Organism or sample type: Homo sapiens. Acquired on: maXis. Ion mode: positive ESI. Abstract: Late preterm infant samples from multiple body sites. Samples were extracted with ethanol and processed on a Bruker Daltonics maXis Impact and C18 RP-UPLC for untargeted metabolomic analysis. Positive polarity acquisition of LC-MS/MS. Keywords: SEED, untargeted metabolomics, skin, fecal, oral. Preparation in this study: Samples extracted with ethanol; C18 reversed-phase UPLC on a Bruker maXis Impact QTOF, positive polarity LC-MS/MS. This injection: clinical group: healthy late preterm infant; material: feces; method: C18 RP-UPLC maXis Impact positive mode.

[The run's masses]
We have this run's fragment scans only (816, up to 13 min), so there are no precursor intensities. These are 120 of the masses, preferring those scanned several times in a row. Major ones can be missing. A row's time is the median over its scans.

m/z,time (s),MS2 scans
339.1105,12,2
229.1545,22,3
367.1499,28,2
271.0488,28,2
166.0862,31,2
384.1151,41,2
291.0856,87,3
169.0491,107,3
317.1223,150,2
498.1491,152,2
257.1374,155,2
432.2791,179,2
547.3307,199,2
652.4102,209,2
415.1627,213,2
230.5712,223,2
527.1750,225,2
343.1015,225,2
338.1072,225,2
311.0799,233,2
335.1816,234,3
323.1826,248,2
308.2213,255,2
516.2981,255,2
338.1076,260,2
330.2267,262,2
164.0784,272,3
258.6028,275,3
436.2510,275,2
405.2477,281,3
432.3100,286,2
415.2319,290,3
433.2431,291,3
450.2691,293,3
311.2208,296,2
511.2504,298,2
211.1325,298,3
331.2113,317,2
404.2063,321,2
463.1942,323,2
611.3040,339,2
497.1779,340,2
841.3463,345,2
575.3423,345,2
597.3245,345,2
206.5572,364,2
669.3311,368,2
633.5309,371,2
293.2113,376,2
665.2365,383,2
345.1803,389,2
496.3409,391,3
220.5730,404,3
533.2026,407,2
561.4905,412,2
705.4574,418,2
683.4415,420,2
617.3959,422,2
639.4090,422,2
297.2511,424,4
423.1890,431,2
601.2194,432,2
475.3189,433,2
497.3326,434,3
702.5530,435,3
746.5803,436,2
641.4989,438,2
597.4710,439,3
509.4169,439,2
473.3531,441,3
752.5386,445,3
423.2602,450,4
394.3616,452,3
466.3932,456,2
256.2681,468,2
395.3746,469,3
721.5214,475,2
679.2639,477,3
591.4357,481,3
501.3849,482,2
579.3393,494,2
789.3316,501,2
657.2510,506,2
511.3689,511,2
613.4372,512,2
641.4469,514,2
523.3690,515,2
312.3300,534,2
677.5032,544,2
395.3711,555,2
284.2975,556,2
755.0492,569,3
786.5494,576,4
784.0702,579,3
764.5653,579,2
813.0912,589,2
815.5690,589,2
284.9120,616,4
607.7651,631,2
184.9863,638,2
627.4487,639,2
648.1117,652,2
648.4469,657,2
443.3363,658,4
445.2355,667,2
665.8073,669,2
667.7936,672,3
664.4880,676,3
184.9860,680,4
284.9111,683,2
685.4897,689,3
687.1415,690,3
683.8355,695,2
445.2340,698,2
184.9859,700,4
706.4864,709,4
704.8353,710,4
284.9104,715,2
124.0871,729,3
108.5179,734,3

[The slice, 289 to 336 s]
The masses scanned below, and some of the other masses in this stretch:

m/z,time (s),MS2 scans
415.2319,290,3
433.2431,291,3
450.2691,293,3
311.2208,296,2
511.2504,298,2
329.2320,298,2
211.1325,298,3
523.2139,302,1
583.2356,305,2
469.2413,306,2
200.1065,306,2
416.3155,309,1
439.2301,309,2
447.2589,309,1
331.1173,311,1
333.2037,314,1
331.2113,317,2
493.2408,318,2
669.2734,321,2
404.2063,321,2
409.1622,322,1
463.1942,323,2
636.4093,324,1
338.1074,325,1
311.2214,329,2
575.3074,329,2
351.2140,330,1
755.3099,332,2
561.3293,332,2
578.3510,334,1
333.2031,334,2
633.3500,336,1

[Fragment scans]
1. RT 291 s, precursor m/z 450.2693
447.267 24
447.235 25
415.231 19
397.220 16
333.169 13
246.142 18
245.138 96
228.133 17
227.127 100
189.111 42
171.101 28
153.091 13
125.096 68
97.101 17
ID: Tentative composition C21H40NO9+.
Annotated peaks: 97.101 = C7H13+ | 125.096 = C8H13O+ | 153.091 = C9H13O2+ | 171.101 = C9H15O3+ | 189.111 = C9H17O4+ | 227.127 = C12H19O4+ | 245.138 = C12H21O5+ | 333.169 = C19H25O5+ | 397.220 = C21H33O7+ (loss of 2 H2O + NH3) | 415.231 = C21H35O8+ (loss of H2O + NH3)

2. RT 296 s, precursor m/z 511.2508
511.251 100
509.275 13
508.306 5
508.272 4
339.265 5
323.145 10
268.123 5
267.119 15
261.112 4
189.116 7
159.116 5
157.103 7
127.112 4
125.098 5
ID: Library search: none. Formula: undetermined. Fragments with one fitting formula: 159.116 C12H15+.

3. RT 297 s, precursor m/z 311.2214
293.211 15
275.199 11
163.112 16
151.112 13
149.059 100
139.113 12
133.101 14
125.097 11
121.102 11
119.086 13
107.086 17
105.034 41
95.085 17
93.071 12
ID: The ion is C18H31O4+. This scan alone may not settle the call.
Annotated peaks: 95.085 = C7H11+ | 105.034 = C7H5O+ | 107.086 = C8H11+ | 119.086 = C9H11+ | 133.101 = C10H13+ | 139.113 = C9H15O+ | 149.059 = C9H9O2+ | 151.112 = C10H15O+ | 163.112 = C11H15O+ | 275.199 = C18H27O2+ (loss of 2 H2O) | 293.211 = C18H29O3+ (loss of H2O)

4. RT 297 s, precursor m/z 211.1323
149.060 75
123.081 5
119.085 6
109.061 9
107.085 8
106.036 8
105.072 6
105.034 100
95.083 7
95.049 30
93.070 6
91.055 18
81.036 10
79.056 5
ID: Likely formula C12H18O3 ([M+H]+, ion C12H19O3+).
Annotated peaks: 93.070 = C7H9+ | 95.049 = C6H7O+ | 105.034 = C7H5O+ | 107.085 = C8H11+ | 119.085 = C9H11+ (loss of C3H8O3) | 123.081 = C8H11O+ (loss of C4H8O2) | 149.060 = C9H9O2+

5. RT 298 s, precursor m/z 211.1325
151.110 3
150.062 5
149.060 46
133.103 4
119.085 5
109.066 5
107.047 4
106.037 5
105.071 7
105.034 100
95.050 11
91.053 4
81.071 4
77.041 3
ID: Likely formula C12H18O3 ([M+H]+, ion C12H19O3+). This scan alone may not settle the call.
Annotated peaks: 105.034 = C7H5O+ | 105.071 = C8H9+ | 119.085 = C9H11+ (loss of C3H8O3) | 149.060 = C9H9O2+

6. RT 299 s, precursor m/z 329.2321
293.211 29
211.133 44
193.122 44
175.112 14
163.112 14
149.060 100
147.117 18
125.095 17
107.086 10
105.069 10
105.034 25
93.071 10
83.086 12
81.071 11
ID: A weak lead: FA 18:2;O3, C18H32O5, [M+H]+.
Annotated peaks: 83.086 = C6H11+ | 105.034 = C7H5O+ | 105.069 = C8H9+ | 107.086 = C8H11+ | 125.095 = C8H13O+ | 147.117 = C11H15+ | 149.060 = C9H9O2+ | 163.112 = C11H15O+ | 175.112 = C12H15O+ | 211.133 = C12H19O3+ | 293.211 = C18H29O3+ (loss of 2 H2O)

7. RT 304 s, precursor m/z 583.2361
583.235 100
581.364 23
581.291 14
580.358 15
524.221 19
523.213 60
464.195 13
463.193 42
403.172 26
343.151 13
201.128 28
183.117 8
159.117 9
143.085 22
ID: Tentative composition C26H40NaO13+.
Annotated peaks: 143.085 = C11H11+ | 159.117 = C12H15+ | 183.117 = C14H15+ | 201.128 = C14H17O+ | 343.151 = C18H24NaO5+ | 403.172 = C20H28NaO7+ | 523.213 = C24H36NaO11+ (loss of C2H4O2) | 524.221 = C24H37NaO11+• | 583.235 = C26H40NaO13+ precursor

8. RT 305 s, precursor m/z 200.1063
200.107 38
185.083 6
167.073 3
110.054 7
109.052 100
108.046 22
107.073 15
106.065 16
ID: [M+H]+ of C13H13NO; a weak lead is 3-(4-methylanilino)phenol, Cc1ccc(Nc2cccc(O)c2)cc1 or something close to it. Class: Benzene and substituted derivatives.
Annotated peaks: 106.065 = C7H8N+ (loss of C6H6O) | 107.073 = C7H9N+• | 109.052 = C6H7NO+• | 200.107 = C13H14NO+ precursor

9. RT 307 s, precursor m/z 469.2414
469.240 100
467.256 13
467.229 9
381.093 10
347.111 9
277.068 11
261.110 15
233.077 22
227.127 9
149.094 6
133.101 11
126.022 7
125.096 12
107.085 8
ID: Tentative composition C22H38NaO9+.
Annotated peaks: 107.085 = C8H11+ | 125.096 = C8H13O+ | 133.101 = C10H13+ | 149.094 = C8H14NaO+ | 227.127 = C12H19O4+ | 233.077 = C11H14NaO4+ | 261.110 = C13H18NaO4+ | 469.240 = C22H38NaO9+ precursor

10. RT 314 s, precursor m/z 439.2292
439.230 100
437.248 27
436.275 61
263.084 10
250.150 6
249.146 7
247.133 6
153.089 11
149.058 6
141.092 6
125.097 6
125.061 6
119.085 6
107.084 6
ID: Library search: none. Formula: undetermined. Fragments with one fitting formula: 119.085 C9H11+.

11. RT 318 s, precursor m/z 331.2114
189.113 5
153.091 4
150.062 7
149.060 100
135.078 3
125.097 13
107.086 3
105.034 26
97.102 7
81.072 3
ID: Tentative composition C17H31O6+. The call may need more than this one scan.
Annotated peaks: 97.102 = C7H13+ | 105.034 = C7H5O+ | 149.060 = C9H9O2+

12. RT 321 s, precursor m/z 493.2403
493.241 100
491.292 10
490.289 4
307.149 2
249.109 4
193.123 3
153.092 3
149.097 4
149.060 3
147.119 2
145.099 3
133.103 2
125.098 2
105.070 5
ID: Tentative composition C24H38NaO9+. This scan alone may not settle the call.

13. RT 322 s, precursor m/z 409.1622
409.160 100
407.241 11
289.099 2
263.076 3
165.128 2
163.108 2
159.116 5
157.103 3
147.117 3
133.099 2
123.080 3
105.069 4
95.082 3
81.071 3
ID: Tentative composition C22H26NaO6+. This scan alone may not settle the call.

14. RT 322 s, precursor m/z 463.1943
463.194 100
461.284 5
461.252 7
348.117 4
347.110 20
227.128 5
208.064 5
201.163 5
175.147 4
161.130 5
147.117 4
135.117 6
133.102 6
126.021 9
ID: Tentative composition C22H32NaO9+. This scan alone may not settle the call.
Annotated peaks: 133.102 = C10H13+ | 135.117 = C10H15+ | 147.117 = C11H15+ | 175.147 = C13H19+ | 201.163 = C15H21+ | 227.128 = C12H19O4+ | 347.110 = C16H20NaO7+ | 348.117 = C16H21NaO7+• | 463.194 = C22H32NaO9+ precursor

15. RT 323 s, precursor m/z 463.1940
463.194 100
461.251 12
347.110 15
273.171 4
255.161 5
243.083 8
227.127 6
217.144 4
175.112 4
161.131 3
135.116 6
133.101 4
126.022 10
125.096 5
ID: Tentative composition C22H32NaO9+. This scan alone may not settle the call.
Annotated peaks: 125.096 = C8H13O+ | 133.101 = C10H13+ | 135.116 = C10H15+ | 161.131 = C12H17+ | 175.112 = C12H15O+ | 217.144 = C11H21O4+ | 227.127 = C12H19O4+ | 243.083 = C9H16NaO6+ | 347.110 = C16H20NaO7+ | 463.194 = C22H32NaO9+ precursor

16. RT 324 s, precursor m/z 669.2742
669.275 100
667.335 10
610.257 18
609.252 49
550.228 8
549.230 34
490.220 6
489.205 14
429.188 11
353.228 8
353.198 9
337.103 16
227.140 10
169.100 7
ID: Likely formula C30H46O15 ([M+Na]+, ion C30H46NaO15+). This scan alone may not settle the call.
Annotated peaks: 169.100 = C13H13+ | 227.140 = C14H20NaO+ | 353.228 = C18H34NaO5+ | 429.188 = C22H30NaO7+ | 550.228 = C24H38O14+• | 669.275 = C30H46NaO15+ precursor

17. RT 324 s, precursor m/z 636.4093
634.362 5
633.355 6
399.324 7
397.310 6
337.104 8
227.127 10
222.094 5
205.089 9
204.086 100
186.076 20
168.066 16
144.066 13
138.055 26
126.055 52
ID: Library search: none. Formula: undetermined. Fragments with one fitting formula: 144.066 C6H10NO3+, 138.055 C7H8NO2+, 126.055 C6H8NO2+.

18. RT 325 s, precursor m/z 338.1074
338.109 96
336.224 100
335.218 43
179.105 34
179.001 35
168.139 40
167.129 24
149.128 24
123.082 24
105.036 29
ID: Tentative composition C18H18NaO5+. The selected precursor is its M+1 isotope peak.

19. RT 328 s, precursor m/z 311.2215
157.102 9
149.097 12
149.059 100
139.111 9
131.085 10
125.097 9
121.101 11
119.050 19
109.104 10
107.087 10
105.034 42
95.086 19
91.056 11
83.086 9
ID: Likely formula C18H30O4 ([M+H]+, ion C18H31O4+).
Annotated peaks: 83.086 = C6H11+ | 95.086 = C7H11+ | 105.034 = C7H5O+ | 119.050 = C8H7O+ | 121.101 = C9H13+ | 125.097 = C8H13O+ | 131.085 = C10H11+ | 139.111 = C9H15O+ | 149.059 = C9H9O2+ | 149.097 = C10H13O+ | 157.102 = C12H13+
Candidates for C18H30O4 [M+H]+, with the chance of each: Sterebin A, CC(=O)C=CC1C(C)(O)C(O)C(O)C2C(C)(C)CCCC21C 26% | none of these 74%

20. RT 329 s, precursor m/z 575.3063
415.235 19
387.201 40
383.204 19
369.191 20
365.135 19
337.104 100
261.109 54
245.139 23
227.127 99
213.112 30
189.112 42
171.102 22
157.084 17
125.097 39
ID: Tentative composition C28H47O12+. This scan alone may not settle the call.
Annotated peaks: 125.097 = C8H13O+ | 171.102 = C9H15O3+ | 189.112 = C9H17O4+ | 213.112 = C11H17O4+ | 227.127 = C12H19O4+ | 245.139 = C12H21O5+ | 369.191 = C19H29O7+ | 383.204 = C20H31O7+ | 387.201 = C19H31O8+ | 415.235 = C21H35O8+

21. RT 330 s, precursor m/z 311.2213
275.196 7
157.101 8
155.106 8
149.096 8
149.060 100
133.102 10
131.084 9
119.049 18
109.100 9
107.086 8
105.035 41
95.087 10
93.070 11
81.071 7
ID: Likely formula C18H30O4 ([M+H]+, ion C18H31O4+). This scan alone may not settle the call.
Annotated peaks: 93.070 = C7H9+ | 107.086 = C8H11+ | 109.100 = C8H13+ | 119.049 = C8H7O+ | 131.084 = C10H11+ | 149.060 = C9H9O2+ | 149.096 = C10H13O+ | 155.106 = C9H15O2+ | 157.101 = C12H13+
Candidates for C18H30O4 [M+H]+, with the chance of each: Sterebin A, CC(=O)C=CC1C(C)(O)C(O)C(O)C2C(C)(C)CCCC21C 24% | none of these 76%

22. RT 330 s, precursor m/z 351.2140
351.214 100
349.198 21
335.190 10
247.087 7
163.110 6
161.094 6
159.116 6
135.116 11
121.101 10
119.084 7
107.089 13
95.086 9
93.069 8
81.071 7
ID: The ion is C20H31O5+. This scan alone may not settle the call.

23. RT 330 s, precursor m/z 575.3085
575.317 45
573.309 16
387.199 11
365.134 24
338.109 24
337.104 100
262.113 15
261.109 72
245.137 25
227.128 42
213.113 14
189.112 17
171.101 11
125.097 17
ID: Tentative composition C28H47O12+. This scan alone may not settle the call. Much of the strong signal is not assigned to this ion.

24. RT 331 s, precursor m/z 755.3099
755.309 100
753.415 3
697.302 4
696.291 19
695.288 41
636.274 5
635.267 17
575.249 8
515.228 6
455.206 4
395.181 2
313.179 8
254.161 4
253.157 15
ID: Tentative composition C34H52NaO17+.
Annotated peaks: 455.206 = C24H32NaO7+ | 515.228 = C19H40NaO14+ | 695.288 = C32H48NaO15+ (loss of C2H4O2) | 755.309 = C34H52NaO17+ precursor

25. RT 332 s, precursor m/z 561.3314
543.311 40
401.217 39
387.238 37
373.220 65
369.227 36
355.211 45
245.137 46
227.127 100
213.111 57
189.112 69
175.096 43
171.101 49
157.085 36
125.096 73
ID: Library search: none. Formula: undetermined. Fragments with one fitting formula: 125.096 C8H13O+.

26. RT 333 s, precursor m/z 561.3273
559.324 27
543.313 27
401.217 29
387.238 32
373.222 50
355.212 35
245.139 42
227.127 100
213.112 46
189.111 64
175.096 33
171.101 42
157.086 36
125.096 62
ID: Tentative composition C28H49O11+.
Annotated peaks: 125.096 = C8H13O+ | 157.086 = C8H13O3+ | 171.101 = C9H15O3+ | 175.096 = C8H15O4+ | 189.111 = C9H17O4+ | 213.112 = C11H17O4+ | 227.127 = C12H19O4+ | 245.139 = C12H21O5+ | 355.212 = C19H31O6+ | 373.222 = C19H33O7+ | 387.238 = C20H35O7+ | 401.217 = C20H33O8+ | 543.313 = C28H47O10+ (loss of H2O)

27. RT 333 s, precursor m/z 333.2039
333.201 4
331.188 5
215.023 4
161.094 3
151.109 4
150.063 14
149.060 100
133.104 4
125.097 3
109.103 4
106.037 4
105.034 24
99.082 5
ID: Tentative composition C20H29O4+. This scan alone may not settle the call.
Annotated peaks: 105.034 = C7H5O+ | 149.060 = C9H9O2+

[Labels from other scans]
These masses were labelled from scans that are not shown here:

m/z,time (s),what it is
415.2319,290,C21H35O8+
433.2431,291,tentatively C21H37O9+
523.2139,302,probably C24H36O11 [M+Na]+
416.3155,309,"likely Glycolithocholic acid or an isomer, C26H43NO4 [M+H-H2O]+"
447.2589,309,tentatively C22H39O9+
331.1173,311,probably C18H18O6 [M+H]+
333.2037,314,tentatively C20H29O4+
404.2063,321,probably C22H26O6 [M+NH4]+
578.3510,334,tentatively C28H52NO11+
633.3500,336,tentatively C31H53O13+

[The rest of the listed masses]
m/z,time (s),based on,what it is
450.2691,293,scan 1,tentatively C21H40NO9+
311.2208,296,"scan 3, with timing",probably [M+H-H2O]+ of the molecule that gives 329.2320 (tentatively FA 18:2;O3)
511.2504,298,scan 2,unknown
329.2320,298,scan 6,"tentatively FA 18:2;O3, C18H32O5 [M+H]+"
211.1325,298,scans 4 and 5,probably C12H18O3 [M+H]+
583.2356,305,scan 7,tentatively C26H40NaO13+
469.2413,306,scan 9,tentatively C22H38NaO9+
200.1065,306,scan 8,"tentatively 3-(4-methylanilino)phenol or an isomer, C13H13NO [M+H]+"
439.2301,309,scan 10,unknown
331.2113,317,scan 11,tentatively C17H31O6+
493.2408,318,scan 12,tentatively C24H38NaO9+
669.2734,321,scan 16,probably C30H46O15 [M+Na]+
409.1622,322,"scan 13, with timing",probably [M+Na]+ of the molecule that gives 404.2063 (C22H26O6)
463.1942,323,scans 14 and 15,tentatively C22H32NaO9+
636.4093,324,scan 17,unknown
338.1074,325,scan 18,perhaps an isotope peak of C18H18NaO5+
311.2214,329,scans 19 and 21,probably C18H30O4 [M+H]+
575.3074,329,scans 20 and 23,tentatively C28H47O12+
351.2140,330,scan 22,probably C20H31O5+
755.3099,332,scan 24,tentatively C34H52NaO17+
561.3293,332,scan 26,tentatively C28H49O11+
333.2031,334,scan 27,tentatively C20H29O4+

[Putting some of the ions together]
- At 298 s, 2 masses probably come from one molecule, tentatively FA 18:2;O3 (C18H32O5): 329.2320 [M+H]+ and 311.2208 [M+H-H2O]+.
- At 321 s, 2 masses probably come from one molecule, C22H26O6: 404.2063 [M+NH4]+ and 409.1622 [M+Na]+.